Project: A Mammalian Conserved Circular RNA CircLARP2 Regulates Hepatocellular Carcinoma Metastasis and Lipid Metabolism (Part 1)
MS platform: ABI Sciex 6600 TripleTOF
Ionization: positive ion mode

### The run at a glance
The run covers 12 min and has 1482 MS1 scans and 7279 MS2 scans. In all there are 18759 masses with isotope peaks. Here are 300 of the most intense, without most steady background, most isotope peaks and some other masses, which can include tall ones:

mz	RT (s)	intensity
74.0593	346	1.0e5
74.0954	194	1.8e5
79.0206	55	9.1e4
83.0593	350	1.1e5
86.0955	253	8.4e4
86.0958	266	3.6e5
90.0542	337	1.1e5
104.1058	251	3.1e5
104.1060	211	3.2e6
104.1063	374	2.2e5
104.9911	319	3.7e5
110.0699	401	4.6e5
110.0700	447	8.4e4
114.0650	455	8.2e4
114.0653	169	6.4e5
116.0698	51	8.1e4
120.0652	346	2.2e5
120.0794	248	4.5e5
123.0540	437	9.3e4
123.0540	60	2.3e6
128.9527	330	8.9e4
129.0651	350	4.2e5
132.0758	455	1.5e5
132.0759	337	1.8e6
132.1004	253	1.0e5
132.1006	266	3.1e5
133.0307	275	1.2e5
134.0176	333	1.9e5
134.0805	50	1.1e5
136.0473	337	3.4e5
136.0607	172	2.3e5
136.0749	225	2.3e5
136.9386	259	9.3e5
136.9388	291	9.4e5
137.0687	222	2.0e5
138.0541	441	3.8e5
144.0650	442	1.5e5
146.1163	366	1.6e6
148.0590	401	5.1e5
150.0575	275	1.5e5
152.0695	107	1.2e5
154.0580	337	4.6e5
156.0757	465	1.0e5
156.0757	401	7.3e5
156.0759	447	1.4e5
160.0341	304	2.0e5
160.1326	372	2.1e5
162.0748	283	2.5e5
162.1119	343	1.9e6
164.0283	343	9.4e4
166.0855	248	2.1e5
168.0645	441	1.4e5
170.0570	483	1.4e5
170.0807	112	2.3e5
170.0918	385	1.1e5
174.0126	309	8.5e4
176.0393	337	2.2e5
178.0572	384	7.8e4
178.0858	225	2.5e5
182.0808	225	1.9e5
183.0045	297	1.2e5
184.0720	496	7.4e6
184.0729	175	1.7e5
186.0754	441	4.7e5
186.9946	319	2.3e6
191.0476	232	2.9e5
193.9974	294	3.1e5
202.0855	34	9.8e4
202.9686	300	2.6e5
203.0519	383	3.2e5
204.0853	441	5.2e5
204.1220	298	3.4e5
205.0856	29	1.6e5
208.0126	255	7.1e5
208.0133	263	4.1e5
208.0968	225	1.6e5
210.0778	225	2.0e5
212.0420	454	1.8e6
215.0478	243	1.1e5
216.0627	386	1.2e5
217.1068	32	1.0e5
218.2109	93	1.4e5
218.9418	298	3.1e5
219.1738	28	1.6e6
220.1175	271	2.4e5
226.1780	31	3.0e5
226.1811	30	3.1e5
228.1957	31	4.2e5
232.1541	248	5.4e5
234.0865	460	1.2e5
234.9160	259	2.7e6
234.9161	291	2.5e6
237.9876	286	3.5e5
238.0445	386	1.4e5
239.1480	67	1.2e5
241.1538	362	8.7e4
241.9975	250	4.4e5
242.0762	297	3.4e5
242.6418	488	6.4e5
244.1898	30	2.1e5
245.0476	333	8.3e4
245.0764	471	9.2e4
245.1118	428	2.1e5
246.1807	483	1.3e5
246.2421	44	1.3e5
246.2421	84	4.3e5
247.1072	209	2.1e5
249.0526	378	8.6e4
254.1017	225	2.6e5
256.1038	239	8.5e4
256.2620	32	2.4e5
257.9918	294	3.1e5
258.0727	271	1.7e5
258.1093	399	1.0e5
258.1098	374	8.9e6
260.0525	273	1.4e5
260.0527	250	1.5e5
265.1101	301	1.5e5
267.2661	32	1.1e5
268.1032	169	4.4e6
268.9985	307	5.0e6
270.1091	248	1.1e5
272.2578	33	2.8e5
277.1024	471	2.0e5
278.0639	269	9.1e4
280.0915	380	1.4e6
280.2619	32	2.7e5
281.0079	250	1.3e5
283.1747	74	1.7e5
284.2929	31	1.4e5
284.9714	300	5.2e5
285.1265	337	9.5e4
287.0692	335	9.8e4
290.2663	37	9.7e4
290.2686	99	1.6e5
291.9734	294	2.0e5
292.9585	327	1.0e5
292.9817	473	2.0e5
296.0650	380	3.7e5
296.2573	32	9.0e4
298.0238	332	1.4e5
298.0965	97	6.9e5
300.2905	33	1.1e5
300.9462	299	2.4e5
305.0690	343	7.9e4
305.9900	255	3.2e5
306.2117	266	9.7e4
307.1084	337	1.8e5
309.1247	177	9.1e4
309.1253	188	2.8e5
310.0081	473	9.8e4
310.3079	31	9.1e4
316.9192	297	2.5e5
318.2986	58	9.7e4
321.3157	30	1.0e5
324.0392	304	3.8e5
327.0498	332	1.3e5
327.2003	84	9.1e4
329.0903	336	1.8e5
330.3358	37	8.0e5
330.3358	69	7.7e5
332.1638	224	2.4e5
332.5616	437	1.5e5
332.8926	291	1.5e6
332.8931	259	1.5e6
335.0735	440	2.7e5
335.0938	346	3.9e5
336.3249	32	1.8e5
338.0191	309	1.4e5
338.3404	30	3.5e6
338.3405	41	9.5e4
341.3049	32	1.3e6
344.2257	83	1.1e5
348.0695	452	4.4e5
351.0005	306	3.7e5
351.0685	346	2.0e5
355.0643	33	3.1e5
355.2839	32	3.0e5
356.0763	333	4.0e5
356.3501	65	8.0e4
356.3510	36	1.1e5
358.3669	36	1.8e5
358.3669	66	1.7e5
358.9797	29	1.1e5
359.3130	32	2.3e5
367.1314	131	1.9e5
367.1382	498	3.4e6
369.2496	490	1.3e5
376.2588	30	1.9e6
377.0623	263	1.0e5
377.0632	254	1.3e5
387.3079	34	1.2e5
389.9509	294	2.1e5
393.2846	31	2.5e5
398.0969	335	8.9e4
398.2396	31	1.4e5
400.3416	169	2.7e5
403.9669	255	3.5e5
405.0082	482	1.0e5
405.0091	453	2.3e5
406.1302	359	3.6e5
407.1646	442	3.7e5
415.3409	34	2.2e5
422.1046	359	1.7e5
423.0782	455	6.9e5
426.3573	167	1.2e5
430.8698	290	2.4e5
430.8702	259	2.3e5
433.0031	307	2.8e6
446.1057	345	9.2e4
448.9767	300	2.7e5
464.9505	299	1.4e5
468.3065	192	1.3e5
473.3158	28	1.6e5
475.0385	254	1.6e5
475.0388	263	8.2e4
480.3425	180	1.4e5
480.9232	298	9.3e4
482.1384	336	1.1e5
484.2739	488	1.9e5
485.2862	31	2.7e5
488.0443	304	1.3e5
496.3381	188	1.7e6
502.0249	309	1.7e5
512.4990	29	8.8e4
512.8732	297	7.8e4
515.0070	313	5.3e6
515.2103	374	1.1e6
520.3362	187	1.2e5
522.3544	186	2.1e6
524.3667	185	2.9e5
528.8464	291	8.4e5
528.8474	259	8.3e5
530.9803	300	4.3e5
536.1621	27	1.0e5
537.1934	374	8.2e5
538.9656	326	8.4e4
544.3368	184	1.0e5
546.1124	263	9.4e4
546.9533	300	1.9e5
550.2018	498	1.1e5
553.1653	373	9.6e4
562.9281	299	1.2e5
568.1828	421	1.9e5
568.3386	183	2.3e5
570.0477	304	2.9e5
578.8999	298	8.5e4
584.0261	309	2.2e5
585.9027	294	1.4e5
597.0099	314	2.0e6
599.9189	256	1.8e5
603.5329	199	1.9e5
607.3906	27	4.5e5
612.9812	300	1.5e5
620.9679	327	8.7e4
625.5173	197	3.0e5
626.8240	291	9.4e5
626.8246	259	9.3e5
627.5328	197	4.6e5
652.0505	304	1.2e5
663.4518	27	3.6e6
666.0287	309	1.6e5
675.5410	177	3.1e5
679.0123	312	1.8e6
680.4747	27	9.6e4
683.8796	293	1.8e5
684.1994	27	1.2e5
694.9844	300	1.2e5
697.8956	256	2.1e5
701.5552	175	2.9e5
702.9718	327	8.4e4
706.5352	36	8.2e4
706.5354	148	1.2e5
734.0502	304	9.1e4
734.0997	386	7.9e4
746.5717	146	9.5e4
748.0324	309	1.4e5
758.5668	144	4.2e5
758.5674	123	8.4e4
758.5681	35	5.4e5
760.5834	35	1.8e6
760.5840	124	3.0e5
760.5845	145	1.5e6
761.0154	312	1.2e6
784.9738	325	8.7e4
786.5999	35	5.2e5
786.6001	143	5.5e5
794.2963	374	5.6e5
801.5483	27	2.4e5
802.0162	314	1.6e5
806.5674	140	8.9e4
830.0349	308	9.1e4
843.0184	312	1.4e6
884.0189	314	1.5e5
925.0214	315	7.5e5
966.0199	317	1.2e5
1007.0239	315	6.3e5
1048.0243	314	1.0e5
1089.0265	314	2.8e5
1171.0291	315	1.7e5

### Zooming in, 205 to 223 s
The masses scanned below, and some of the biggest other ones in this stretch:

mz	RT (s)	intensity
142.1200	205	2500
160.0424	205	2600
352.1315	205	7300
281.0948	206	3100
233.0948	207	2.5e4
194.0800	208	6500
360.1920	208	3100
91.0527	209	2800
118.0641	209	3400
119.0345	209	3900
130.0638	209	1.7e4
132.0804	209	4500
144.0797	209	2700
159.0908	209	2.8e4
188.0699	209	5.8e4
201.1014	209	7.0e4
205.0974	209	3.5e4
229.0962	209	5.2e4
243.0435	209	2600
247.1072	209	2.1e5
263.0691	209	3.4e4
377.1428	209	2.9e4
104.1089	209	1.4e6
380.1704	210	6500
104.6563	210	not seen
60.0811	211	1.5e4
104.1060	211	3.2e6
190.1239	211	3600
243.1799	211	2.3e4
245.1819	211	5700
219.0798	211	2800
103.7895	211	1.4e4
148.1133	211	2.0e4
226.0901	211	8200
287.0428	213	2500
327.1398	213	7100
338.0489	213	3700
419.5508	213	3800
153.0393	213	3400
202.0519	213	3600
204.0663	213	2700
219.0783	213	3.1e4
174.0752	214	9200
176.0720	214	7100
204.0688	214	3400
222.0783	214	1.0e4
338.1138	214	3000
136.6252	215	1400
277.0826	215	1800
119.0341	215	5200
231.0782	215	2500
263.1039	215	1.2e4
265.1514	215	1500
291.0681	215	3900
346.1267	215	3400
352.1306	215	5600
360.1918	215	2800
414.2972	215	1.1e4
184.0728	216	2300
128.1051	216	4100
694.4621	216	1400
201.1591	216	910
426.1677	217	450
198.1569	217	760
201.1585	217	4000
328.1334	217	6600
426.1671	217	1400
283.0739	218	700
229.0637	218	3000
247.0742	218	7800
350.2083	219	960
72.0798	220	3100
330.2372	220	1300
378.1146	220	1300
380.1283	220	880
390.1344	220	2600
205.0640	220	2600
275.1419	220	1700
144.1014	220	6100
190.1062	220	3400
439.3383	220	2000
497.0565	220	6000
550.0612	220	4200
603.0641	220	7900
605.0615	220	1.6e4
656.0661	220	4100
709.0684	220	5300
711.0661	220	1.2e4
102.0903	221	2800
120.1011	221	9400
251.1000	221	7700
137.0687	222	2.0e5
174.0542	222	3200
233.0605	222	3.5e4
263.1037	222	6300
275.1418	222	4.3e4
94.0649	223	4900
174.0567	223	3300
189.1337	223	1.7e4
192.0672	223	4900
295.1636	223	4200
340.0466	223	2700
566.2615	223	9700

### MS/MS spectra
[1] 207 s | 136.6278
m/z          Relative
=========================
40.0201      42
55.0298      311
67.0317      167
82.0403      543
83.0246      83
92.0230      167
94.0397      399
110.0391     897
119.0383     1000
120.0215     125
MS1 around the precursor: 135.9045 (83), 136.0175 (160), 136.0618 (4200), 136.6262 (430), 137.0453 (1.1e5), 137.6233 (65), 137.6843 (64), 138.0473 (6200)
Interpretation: No formula scored well. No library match. The spectrum may be mixed.

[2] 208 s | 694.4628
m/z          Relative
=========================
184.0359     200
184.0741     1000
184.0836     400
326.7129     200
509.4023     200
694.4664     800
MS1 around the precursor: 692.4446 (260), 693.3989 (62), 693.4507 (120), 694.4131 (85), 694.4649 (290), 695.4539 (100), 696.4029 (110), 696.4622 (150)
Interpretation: Best ion formula, uncertain: C35H69NO10P+. The spectrum may be mixed.
Peak formulas, by exact mass: 184.0359: C4H11NO5P+ | 694.4664: C35H69NO10P+ precursor

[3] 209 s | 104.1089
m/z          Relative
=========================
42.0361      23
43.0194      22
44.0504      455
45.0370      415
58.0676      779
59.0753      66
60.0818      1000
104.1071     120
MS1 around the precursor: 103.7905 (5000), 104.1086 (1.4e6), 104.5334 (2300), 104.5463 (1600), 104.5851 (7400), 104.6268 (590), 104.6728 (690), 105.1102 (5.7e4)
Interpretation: Neutral losses: C2H6O to 58.0676. Small ions: 60.0818 C3H10N+, 44.0504 C2H6N+. No formula scored well. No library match.

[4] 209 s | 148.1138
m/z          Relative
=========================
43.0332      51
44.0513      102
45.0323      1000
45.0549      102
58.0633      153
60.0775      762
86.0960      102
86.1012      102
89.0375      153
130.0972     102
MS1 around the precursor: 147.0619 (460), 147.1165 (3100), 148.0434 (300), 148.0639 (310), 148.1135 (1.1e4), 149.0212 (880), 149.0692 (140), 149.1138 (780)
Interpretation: Small ions: 86.0960 C5H12N+. No formula scored well. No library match.

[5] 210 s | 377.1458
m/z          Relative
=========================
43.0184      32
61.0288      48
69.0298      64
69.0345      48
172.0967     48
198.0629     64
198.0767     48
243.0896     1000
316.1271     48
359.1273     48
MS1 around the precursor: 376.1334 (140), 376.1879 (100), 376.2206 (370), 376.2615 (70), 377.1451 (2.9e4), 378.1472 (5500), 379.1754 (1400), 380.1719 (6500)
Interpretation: Tentative: Riboflavin (C17H20N4O6, [M+H]+), Cc1cc2nc3c(O)nc(=O)nc-3n(CC(O)C(O)C(O)CO)c2cc1C, or a close isomer.
Peak formulas, by exact mass: 61.0288: C2H5O2+ | 69.0345: C4H5O+ | 316.1271: C16H18N3O4+ loss of CH3NO2

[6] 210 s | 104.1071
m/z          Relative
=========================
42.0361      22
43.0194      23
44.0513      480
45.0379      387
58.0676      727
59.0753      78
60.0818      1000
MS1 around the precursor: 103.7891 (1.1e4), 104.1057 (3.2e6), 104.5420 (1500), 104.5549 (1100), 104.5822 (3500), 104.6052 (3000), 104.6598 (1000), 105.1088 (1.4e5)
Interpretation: Ion formula C5H14NO+; adduct and structure open. Another ion of the same compound would help confirm this. Some main peaks are unassigned, so the spectrum may be mixed.

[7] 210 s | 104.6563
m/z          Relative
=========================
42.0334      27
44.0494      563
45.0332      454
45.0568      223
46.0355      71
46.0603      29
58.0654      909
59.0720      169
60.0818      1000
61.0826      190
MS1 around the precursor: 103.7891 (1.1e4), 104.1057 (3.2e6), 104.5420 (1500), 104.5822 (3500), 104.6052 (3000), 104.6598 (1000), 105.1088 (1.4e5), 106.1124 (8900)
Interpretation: No formula scored well. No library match.

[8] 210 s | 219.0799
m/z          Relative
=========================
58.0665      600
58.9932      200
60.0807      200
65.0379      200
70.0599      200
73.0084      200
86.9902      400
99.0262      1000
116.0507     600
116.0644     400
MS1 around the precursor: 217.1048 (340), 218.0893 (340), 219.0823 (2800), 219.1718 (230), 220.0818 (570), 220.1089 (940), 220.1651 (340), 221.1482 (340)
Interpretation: C8H15N2O3S+; most likely C8H14N2O3S as [M+H]+. No structure assigned. Likely class: Carboxylic acids and derivatives.
Peak formulas, by exact mass: 58.0665: C3H8N+ | 60.0807: C3H10N+ | 65.0379: C5H5+ | 86.9902: C3H3OS+ | 99.0262: C5H7S+ | 116.0507: C8H6N+
Ranked candidates for C8H14N2O3S [M+H]+: 18% CC1(C)NC(C(=O)NCC(=O)O)CS1 (in silico) | 4% CCC1NC(C(=O)NCC(=O)O)CS1 (in silico) | 78% other

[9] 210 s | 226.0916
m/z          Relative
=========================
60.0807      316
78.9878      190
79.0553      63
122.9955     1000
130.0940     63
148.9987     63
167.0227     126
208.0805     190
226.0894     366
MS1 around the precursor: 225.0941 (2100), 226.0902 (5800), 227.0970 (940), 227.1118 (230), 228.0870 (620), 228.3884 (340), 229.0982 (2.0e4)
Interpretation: Neutral losses: H2O to 208.0805. Small ions: 79.0553 C6H7+, 60.0807 C3H10N+. No formula scored well. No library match.

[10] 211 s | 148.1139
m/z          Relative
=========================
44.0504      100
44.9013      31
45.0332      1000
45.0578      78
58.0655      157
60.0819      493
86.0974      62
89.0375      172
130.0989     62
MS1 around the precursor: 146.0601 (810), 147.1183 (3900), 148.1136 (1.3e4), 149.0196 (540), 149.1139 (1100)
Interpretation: Small ions: 58.0655 C3H8N+, 44.0504 C2H6N+. No formula scored well. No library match.

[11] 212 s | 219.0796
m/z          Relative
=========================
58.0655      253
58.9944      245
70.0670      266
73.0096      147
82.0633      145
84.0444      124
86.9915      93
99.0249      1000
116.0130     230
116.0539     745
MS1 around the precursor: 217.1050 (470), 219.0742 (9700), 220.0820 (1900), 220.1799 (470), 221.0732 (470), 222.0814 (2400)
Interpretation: C8H15N2O3S+; most likely C8H14N2O3S as [M+H]+. No structure assigned. Likely class: Carboxylic acids and derivatives.
Peak formulas, by exact mass: 58.0655: C3H8N+ | 58.9944: C2H3S+ | 73.0096: C3H5S+ | 84.0444: C4H6NO+ | 99.0249: C5H7S+ | 116.0539: C5H10NS+
Ranked candidates for C8H14N2O3S [M+H]+: 11% CC1(C)NC(C(=O)NCC(=O)O)CS1 (in silico) | 6% CCC1NC(C(=O)NCC(=O)O)CS1 (in silico) | 3% C=CCSCC(N)C(=O)NCC(=O)O (in silico) | 80% other

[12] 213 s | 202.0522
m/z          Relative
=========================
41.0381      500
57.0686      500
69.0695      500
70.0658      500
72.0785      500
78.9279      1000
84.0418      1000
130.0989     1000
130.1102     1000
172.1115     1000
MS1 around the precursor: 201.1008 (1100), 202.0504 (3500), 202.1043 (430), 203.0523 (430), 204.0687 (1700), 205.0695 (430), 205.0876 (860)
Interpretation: Ion formula C8H12NO3S+; adduct and structure open. Another ion of the same compound would help confirm this. Some main peaks are unassigned, so the spectrum may be mixed.

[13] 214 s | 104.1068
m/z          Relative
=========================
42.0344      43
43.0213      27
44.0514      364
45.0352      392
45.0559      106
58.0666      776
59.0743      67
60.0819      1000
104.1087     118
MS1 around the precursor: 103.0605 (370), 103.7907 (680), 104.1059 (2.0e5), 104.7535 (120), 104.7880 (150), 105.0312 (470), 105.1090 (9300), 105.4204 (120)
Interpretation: Best ion formula, uncertain: C5H14NO+. Possibly formed in the source. Some main peaks are unassigned, so the spectrum may be mixed.

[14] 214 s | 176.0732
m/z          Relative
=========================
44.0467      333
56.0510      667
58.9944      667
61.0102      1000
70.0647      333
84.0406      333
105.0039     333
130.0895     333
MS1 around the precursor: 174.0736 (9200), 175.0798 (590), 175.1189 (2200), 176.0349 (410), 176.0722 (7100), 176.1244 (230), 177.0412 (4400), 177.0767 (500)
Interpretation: Ion formula C7H14NO2S+; adduct and structure open.
Peak formulas, by exact mass: 58.9944: C2H3S+ | 61.0102: C2H5S+ | 70.0647: C4H8N+

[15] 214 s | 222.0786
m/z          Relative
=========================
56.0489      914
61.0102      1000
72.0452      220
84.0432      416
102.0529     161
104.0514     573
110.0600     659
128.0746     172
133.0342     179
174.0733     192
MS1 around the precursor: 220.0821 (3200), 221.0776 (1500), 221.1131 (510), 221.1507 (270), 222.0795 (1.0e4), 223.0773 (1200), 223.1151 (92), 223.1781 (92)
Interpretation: Level 3: related to the [M+H]+ ion of N-formyl-l-methionine, CSCCC(NC=O)C(=O)O, with +C2H4O (+44.0262 Da). That gives C8H15NO4S ([M+H]+). The scaffold is a hypothesis.
Peak formulas, by exact mass: 56.0489: C3H6N+ | 61.0102: C2H5S+ | 84.0432: C4H6NO+ | 104.0514: C4H10NS+

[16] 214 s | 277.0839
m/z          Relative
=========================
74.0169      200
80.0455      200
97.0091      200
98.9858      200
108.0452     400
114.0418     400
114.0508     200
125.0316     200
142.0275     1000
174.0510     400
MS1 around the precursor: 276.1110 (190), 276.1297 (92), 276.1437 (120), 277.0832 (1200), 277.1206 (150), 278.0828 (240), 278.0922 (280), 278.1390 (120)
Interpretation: Small ions: 108.0452 C6H6NO+. No formula scored well. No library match.

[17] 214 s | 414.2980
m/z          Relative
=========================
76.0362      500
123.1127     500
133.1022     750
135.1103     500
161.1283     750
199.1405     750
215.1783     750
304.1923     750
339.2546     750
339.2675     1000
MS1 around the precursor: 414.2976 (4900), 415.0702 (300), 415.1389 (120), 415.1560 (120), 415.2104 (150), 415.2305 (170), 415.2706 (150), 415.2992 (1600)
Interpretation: Neutral losses: C2H5NO2 to 339.2675. No formula scored well. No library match.

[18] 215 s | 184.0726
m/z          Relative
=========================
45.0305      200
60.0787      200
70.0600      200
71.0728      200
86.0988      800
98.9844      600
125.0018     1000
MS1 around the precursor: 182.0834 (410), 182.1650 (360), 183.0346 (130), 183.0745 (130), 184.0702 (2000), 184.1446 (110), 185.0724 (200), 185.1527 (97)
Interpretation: Ion formula C5H15NO4P+; adduct and structure open. Possibly formed in the source. Some main peaks are unassigned, so the spectrum may be mixed.

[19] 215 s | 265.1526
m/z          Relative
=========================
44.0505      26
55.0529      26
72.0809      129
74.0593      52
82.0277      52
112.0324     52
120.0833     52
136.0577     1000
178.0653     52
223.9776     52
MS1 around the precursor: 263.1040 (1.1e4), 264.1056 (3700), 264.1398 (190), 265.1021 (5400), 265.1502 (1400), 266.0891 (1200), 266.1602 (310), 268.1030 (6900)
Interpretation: Best ion formula, uncertain: C14H21N2O3+. A better scan would help confirm this. Some main peaks are unassigned, so the spectrum may be mixed. The spectrum may be mixed.

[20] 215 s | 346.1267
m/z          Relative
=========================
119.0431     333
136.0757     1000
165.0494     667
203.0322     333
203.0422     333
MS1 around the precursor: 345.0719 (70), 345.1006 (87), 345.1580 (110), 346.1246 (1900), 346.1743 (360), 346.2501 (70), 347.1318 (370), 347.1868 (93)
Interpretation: C18H20NO6+; most likely C18H19NO6 as [M+H]+. No structure assigned. A better scan would help confirm this.
Peak formulas, by exact mass: 136.0757: C8H10NO+ | 203.0322: C11H7O4+

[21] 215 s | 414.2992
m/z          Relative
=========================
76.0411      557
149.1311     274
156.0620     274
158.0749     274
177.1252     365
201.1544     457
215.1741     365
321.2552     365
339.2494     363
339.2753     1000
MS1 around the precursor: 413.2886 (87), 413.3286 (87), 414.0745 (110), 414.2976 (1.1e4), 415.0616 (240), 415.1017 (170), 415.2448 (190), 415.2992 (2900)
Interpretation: Best ion formula, uncertain: C26H40NO3+. Some main peaks are unassigned, so the spectrum may be mixed.

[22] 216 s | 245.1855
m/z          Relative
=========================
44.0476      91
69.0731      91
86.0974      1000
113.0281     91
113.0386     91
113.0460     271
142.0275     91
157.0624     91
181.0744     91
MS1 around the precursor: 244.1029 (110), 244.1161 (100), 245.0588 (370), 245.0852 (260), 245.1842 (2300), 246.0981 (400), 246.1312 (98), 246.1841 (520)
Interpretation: C12H25N2O3+; most likely C12H24N2O3 as [M+H]+. No structure assigned. Likely class: Carboxylic acids and derivatives.
Peak formulas, by exact mass: 86.0974: C5H12N+ | 113.0386: C9H5+
Ranked candidates for C12H24N2O3 [M+H]+: 30% Leucylleucine, CC(C)CC(N)C(=O)NC(CC(C)C)C(=O)O | 4% H-Leu-Ile-OH, CCC(C)C(NC(=O)C(N)CC(C)C)C(=O)O | 3% H-Ile-Leu-OH, CCC(C)C(N)C(=O)NC(CC(C)C)C(=O)O | 63% other

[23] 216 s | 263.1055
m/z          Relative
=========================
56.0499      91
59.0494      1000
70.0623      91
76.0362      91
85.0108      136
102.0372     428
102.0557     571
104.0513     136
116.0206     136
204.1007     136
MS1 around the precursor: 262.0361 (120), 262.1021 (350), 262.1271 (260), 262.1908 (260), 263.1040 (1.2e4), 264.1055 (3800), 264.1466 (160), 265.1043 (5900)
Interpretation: Ion formula C10H19N2O4S+; adduct and structure open. Another ion of the same compound would help confirm this.
Peak formulas, by exact mass: 56.0499: C3H6N+ | 59.0494: C3H7O+ | 85.0108: C4H5S+ | 102.0372: C4H8NS+ | 102.0557: C4H8NO2+ | 104.0513: C4H10NS+

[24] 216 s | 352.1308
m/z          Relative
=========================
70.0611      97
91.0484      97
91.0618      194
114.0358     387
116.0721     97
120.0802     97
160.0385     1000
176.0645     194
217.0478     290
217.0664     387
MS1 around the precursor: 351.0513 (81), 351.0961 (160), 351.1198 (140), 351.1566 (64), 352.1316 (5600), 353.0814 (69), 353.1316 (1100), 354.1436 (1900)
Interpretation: C16H22N3O4S+; most likely C16H21N3O4S as [M+H]+. No structure assigned.
Peak formulas, by exact mass: 114.0358: C5H8NS+ | 120.0802: C8H10N+ | 160.0385: C9H6NO2+

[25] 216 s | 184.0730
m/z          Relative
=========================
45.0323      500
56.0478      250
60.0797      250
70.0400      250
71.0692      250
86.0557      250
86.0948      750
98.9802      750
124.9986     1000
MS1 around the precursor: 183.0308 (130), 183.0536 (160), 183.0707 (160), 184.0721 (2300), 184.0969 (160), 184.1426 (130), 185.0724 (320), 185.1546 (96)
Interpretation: Ion formula C5H15NO4P+; adduct and structure open. A better scan would help confirm this.

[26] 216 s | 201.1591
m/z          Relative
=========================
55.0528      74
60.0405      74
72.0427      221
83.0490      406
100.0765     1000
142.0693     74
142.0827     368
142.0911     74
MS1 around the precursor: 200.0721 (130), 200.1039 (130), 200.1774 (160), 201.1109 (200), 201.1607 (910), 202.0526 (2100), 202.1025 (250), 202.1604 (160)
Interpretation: Ion formula C10H21N2O2+; adduct and structure open.
Peak formulas, by exact mass: 55.0528: C4H7+ | 83.0490: C5H7O+ | 100.0765: C5H10NO+
Ranked candidates for C10H21N2O2 [M]+: 13% CC(=O)CC(C[N+](C)(C)C)NC(C)=O (in silico) | 3% CC(=O)NC(=O)CCCC[N+](C)(C)C (in silico) | 84% other

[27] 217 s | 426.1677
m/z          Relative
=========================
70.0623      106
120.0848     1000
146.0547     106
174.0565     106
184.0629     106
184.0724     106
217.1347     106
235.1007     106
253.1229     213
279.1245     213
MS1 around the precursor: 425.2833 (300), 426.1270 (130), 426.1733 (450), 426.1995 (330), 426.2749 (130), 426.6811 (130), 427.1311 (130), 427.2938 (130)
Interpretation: C19H28N3O6S+; most likely C19H27N3O6S as [M+H]+. No structure assigned. A better scan would help confirm this.
Peak formulas, by exact mass: 120.0848: C5H14NS+ | 146.0547: C4H8N3O3+ | 174.0565: C7H12NO2S+ | 184.0629: C5H14NO4S+ | 235.1007: C10H19O4S+
Ranked candidates for C19H27N3O6S [M+H]+: 21% CSCCC(NC(C)=O)C(=O)NC(Cc1ccccc1)C(=O)NC(CO)C(=O)O (in silico) | 79% other

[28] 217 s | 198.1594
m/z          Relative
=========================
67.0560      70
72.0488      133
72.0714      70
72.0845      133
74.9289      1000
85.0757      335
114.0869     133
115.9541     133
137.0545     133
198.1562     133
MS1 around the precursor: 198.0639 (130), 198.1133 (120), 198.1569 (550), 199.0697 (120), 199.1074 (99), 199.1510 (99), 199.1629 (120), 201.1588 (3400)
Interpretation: Best ion formula, uncertain: C10H20N3O+. This spectrum alone may not be enough to confirm it. Some main peaks are unassigned, so the spectrum may be mixed.

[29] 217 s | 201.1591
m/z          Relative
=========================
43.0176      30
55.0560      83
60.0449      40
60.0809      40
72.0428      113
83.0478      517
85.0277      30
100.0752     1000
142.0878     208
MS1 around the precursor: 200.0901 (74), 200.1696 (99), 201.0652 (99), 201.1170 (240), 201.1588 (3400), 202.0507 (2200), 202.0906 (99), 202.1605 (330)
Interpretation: Ion formula C10H21N2O2+; adduct and structure open.
Peak formulas, by exact mass: 83.0478: C5H7O+ | 100.0752: C5H10NO+
Ranked candidates for C10H21N2O2 [M]+: 13% CC(=O)CC(C[N+](C)(C)C)NC(C)=O (in silico) | 3% CC(=O)NC(=O)CCCC[N+](C)(C)C (in silico) | 84% other

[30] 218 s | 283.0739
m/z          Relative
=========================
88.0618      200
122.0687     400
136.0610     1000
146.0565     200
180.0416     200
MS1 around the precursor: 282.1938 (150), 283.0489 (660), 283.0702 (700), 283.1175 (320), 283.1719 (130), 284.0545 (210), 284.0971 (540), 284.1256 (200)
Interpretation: Tentative formulas, best first: C12H15N2O4S+ 0.50. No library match.

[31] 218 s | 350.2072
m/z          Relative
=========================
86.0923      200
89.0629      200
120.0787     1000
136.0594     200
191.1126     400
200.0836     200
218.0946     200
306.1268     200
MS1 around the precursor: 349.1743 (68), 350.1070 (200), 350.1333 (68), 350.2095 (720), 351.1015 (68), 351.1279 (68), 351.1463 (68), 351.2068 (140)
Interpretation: Best ion formula, uncertain: C18H28N3O4+.
Peak formulas, by exact mass: 136.0594: C4H10NO4+ | 218.0946: C16H12N+
Ranked candidates for C18H27N3O4 [M+H]+: 31% Ala-Phe-Leu, CC(C)CC(NC(=O)C(Cc1ccccc1)NC(=O)C(C)N)C(=O)O | 69% other

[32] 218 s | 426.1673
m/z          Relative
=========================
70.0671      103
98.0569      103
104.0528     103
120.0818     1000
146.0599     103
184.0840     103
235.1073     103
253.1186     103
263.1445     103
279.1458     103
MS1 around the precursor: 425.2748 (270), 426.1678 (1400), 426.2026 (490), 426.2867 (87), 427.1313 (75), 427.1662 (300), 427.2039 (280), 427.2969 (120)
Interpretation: C19H28N3O6S+; most likely C19H27N3O6S as [M+H]+. No structure assigned.
Peak formulas, by exact mass: 104.0528: C4H10NS+ | 120.0818: C8H10N+ | 146.0599: C9H8NO+ | 235.1073: C12H15N2O3+ | 253.1186: C12H17N2O4+
Ranked candidates for C19H27N3O6S [M+H]+: 23% CSCCC(NC(C)=O)C(=O)NC(Cc1ccccc1)C(=O)NC(CO)C(=O)O (in silico) | 77% other

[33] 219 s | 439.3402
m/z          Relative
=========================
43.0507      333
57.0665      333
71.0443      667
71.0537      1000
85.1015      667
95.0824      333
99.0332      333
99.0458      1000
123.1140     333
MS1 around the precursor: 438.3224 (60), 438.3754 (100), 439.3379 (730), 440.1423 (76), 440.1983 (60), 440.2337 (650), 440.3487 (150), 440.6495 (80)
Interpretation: Ion formula C26H47O5+; adduct and structure open. A better scan would help confirm this. Some main peaks are unassigned, so the spectrum may be mixed.

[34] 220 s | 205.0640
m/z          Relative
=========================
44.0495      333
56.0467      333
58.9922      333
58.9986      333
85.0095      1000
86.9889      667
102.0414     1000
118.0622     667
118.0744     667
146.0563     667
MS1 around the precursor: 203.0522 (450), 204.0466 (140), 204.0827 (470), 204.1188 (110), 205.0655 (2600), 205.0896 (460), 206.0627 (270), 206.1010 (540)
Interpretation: Best ion formula, uncertain: C7H13N2O3S+.
Peak formulas, by exact mass: 44.0495: C2H6N+ | 85.0095: C4H5S+ | 86.9889: C3H3OS+

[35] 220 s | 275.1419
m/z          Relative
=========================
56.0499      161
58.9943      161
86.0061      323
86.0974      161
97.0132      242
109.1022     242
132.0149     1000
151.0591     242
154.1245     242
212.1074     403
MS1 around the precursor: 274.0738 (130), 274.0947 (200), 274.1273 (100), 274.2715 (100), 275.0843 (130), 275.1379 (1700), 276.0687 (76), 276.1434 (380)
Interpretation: Ion formula C12H23N2O3S+; adduct and structure open. A better scan would help confirm this.

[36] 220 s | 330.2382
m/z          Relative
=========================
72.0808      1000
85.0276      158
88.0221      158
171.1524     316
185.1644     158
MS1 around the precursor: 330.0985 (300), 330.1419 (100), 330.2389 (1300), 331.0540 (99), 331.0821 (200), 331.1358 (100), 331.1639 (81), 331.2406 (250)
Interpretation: Ion formula C16H32N3O4+; adduct and structure open.
Peak formulas, by exact mass: 72.0808: C4H10N+ | 85.0276: C4H5O2+ | 185.1644: C10H21N2O+

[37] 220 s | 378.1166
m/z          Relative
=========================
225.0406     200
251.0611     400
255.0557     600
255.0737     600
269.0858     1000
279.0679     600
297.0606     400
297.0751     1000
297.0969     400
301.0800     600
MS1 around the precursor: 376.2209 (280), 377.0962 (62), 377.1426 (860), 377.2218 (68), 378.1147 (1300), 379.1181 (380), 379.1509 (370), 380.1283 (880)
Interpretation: Best ion formula, uncertain: C18H20NO8+. A better scan would help confirm this.
Peak formulas, by exact mass: 225.0406: C10H9O6+ | 297.0606: C13H13O8+ loss of C5H7N | 297.0751: C17H13O5+ | 297.0969: C14H17O7+ loss of C4H3NO

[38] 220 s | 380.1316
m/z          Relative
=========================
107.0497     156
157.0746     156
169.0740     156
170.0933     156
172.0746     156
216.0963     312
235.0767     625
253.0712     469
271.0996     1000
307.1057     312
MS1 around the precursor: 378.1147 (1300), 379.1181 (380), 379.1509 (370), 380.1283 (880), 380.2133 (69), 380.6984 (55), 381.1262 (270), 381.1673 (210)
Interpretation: No formula scored well. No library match.

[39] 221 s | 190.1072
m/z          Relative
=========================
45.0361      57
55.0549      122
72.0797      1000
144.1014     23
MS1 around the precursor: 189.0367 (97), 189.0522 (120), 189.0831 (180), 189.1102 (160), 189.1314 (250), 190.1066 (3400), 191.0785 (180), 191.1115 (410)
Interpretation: Ion formula C8H16NO4+; adduct and structure open.
Peak formulas, by exact mass: 55.0549: C4H7+ | 72.0797: C4H10N+

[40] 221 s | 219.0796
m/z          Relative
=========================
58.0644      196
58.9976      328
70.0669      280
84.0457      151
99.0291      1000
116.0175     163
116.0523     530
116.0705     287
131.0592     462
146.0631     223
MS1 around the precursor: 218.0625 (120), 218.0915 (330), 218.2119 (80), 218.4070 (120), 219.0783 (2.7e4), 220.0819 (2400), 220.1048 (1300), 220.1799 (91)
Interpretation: C8H15N2O3S+; most likely C8H14N2O3S as [M+H]+. No structure assigned.
Peak formulas, by exact mass: 58.0644: C3H8N+ | 84.0457: C4H6NO+ | 116.0175: C4H6NOS+ | 116.0523: C5H10NS+ | 116.0705: C5H10NO2+ | 131.0592: C8H7N2+ | 146.0631: C6H12NOS+ loss of C2H3NO2
Ranked candidates for C8H14N2O3S [M+H]+: 11% CC1(C)NC(C(=O)NCC(=O)O)CS1 (in silico) | 6% CCC1NC(C(=O)NCC(=O)O)CS1 (in silico) | 3% C=CCSCC(N)C(=O)NCC(=O)O (in silico) | 80% other

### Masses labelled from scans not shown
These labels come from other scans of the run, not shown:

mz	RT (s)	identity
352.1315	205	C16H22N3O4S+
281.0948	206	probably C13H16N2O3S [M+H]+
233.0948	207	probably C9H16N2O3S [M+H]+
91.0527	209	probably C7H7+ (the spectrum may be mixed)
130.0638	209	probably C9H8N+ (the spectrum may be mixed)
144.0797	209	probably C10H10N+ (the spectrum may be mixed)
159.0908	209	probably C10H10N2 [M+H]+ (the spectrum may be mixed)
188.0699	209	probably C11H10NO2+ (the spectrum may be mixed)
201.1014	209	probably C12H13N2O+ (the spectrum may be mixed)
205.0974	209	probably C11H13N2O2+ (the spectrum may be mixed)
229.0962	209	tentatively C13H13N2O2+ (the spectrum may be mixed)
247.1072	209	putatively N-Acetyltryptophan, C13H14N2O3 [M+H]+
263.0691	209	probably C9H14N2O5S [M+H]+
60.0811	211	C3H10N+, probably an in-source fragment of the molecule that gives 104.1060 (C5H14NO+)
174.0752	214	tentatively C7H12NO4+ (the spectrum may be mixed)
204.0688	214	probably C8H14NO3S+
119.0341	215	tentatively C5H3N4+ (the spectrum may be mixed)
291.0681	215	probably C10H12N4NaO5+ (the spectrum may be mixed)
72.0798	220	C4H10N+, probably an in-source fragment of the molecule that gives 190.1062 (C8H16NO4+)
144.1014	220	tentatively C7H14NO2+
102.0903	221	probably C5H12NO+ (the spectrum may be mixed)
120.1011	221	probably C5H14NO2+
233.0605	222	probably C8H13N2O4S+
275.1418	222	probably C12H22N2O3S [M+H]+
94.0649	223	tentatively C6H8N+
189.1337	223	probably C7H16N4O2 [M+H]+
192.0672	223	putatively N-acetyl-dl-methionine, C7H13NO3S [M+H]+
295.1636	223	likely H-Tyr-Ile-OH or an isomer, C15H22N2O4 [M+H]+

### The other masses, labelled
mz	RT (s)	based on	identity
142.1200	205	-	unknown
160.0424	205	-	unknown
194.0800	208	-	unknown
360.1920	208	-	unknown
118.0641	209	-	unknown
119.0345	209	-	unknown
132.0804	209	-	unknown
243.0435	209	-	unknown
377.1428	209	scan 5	tentatively Riboflavin or an isomer, C17H20N4O6 [M+H]+
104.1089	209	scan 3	unknown
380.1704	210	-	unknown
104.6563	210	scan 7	unknown
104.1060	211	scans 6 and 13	probably C5H14NO+ (the spectrum may be mixed)
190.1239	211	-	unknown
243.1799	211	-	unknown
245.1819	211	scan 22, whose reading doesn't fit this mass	unknown
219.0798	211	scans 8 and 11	probably C8H14N2O3S [M+H]+
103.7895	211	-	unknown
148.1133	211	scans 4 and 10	unknown
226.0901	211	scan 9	unknown
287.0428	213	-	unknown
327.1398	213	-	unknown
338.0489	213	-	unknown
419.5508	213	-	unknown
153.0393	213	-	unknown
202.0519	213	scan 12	probably C8H12NO3S+ (the spectrum may be mixed)
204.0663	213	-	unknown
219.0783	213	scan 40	probably C8H14N2O3S [M+H]+
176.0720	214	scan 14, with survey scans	probably an isotope peak of 174.0752, and not the ion that its scan alone suggests
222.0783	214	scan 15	probably C8H15NO4S [M+H]+
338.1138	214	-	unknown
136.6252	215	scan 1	unknown
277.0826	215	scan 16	unknown
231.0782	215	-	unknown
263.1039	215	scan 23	probably C10H19N2O4S+
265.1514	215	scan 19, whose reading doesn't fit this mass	unknown
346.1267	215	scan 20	probably C18H19NO6 [M+H]+
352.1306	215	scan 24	probably C16H21N3O4S [M+H]+
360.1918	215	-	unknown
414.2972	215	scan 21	tentatively C26H40NO3+ (the spectrum may be mixed)
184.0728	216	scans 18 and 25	probably C5H15NO4P+ (the spectrum may be mixed)
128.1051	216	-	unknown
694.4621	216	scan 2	tentatively C35H69NO10P+ (the spectrum may be mixed)
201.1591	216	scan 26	C10H21N2O2+
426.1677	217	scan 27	probably C19H27N3O6S [M+H]+
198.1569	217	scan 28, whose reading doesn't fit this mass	unknown
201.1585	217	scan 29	C10H21N2O2+
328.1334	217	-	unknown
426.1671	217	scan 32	probably C19H27N3O6S [M+H]+
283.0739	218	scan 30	unknown
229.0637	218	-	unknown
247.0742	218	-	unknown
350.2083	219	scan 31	tentatively C18H28N3O4+
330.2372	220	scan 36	C16H32N3O4+
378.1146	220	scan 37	tentatively C18H20NO8+
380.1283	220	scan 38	unknown
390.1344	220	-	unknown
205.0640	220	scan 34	tentatively C7H13N2O3S+
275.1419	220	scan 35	probably C12H23N2O3S+
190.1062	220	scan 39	C8H16NO4+
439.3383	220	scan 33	probably C26H47O5+ (the spectrum may be mixed)
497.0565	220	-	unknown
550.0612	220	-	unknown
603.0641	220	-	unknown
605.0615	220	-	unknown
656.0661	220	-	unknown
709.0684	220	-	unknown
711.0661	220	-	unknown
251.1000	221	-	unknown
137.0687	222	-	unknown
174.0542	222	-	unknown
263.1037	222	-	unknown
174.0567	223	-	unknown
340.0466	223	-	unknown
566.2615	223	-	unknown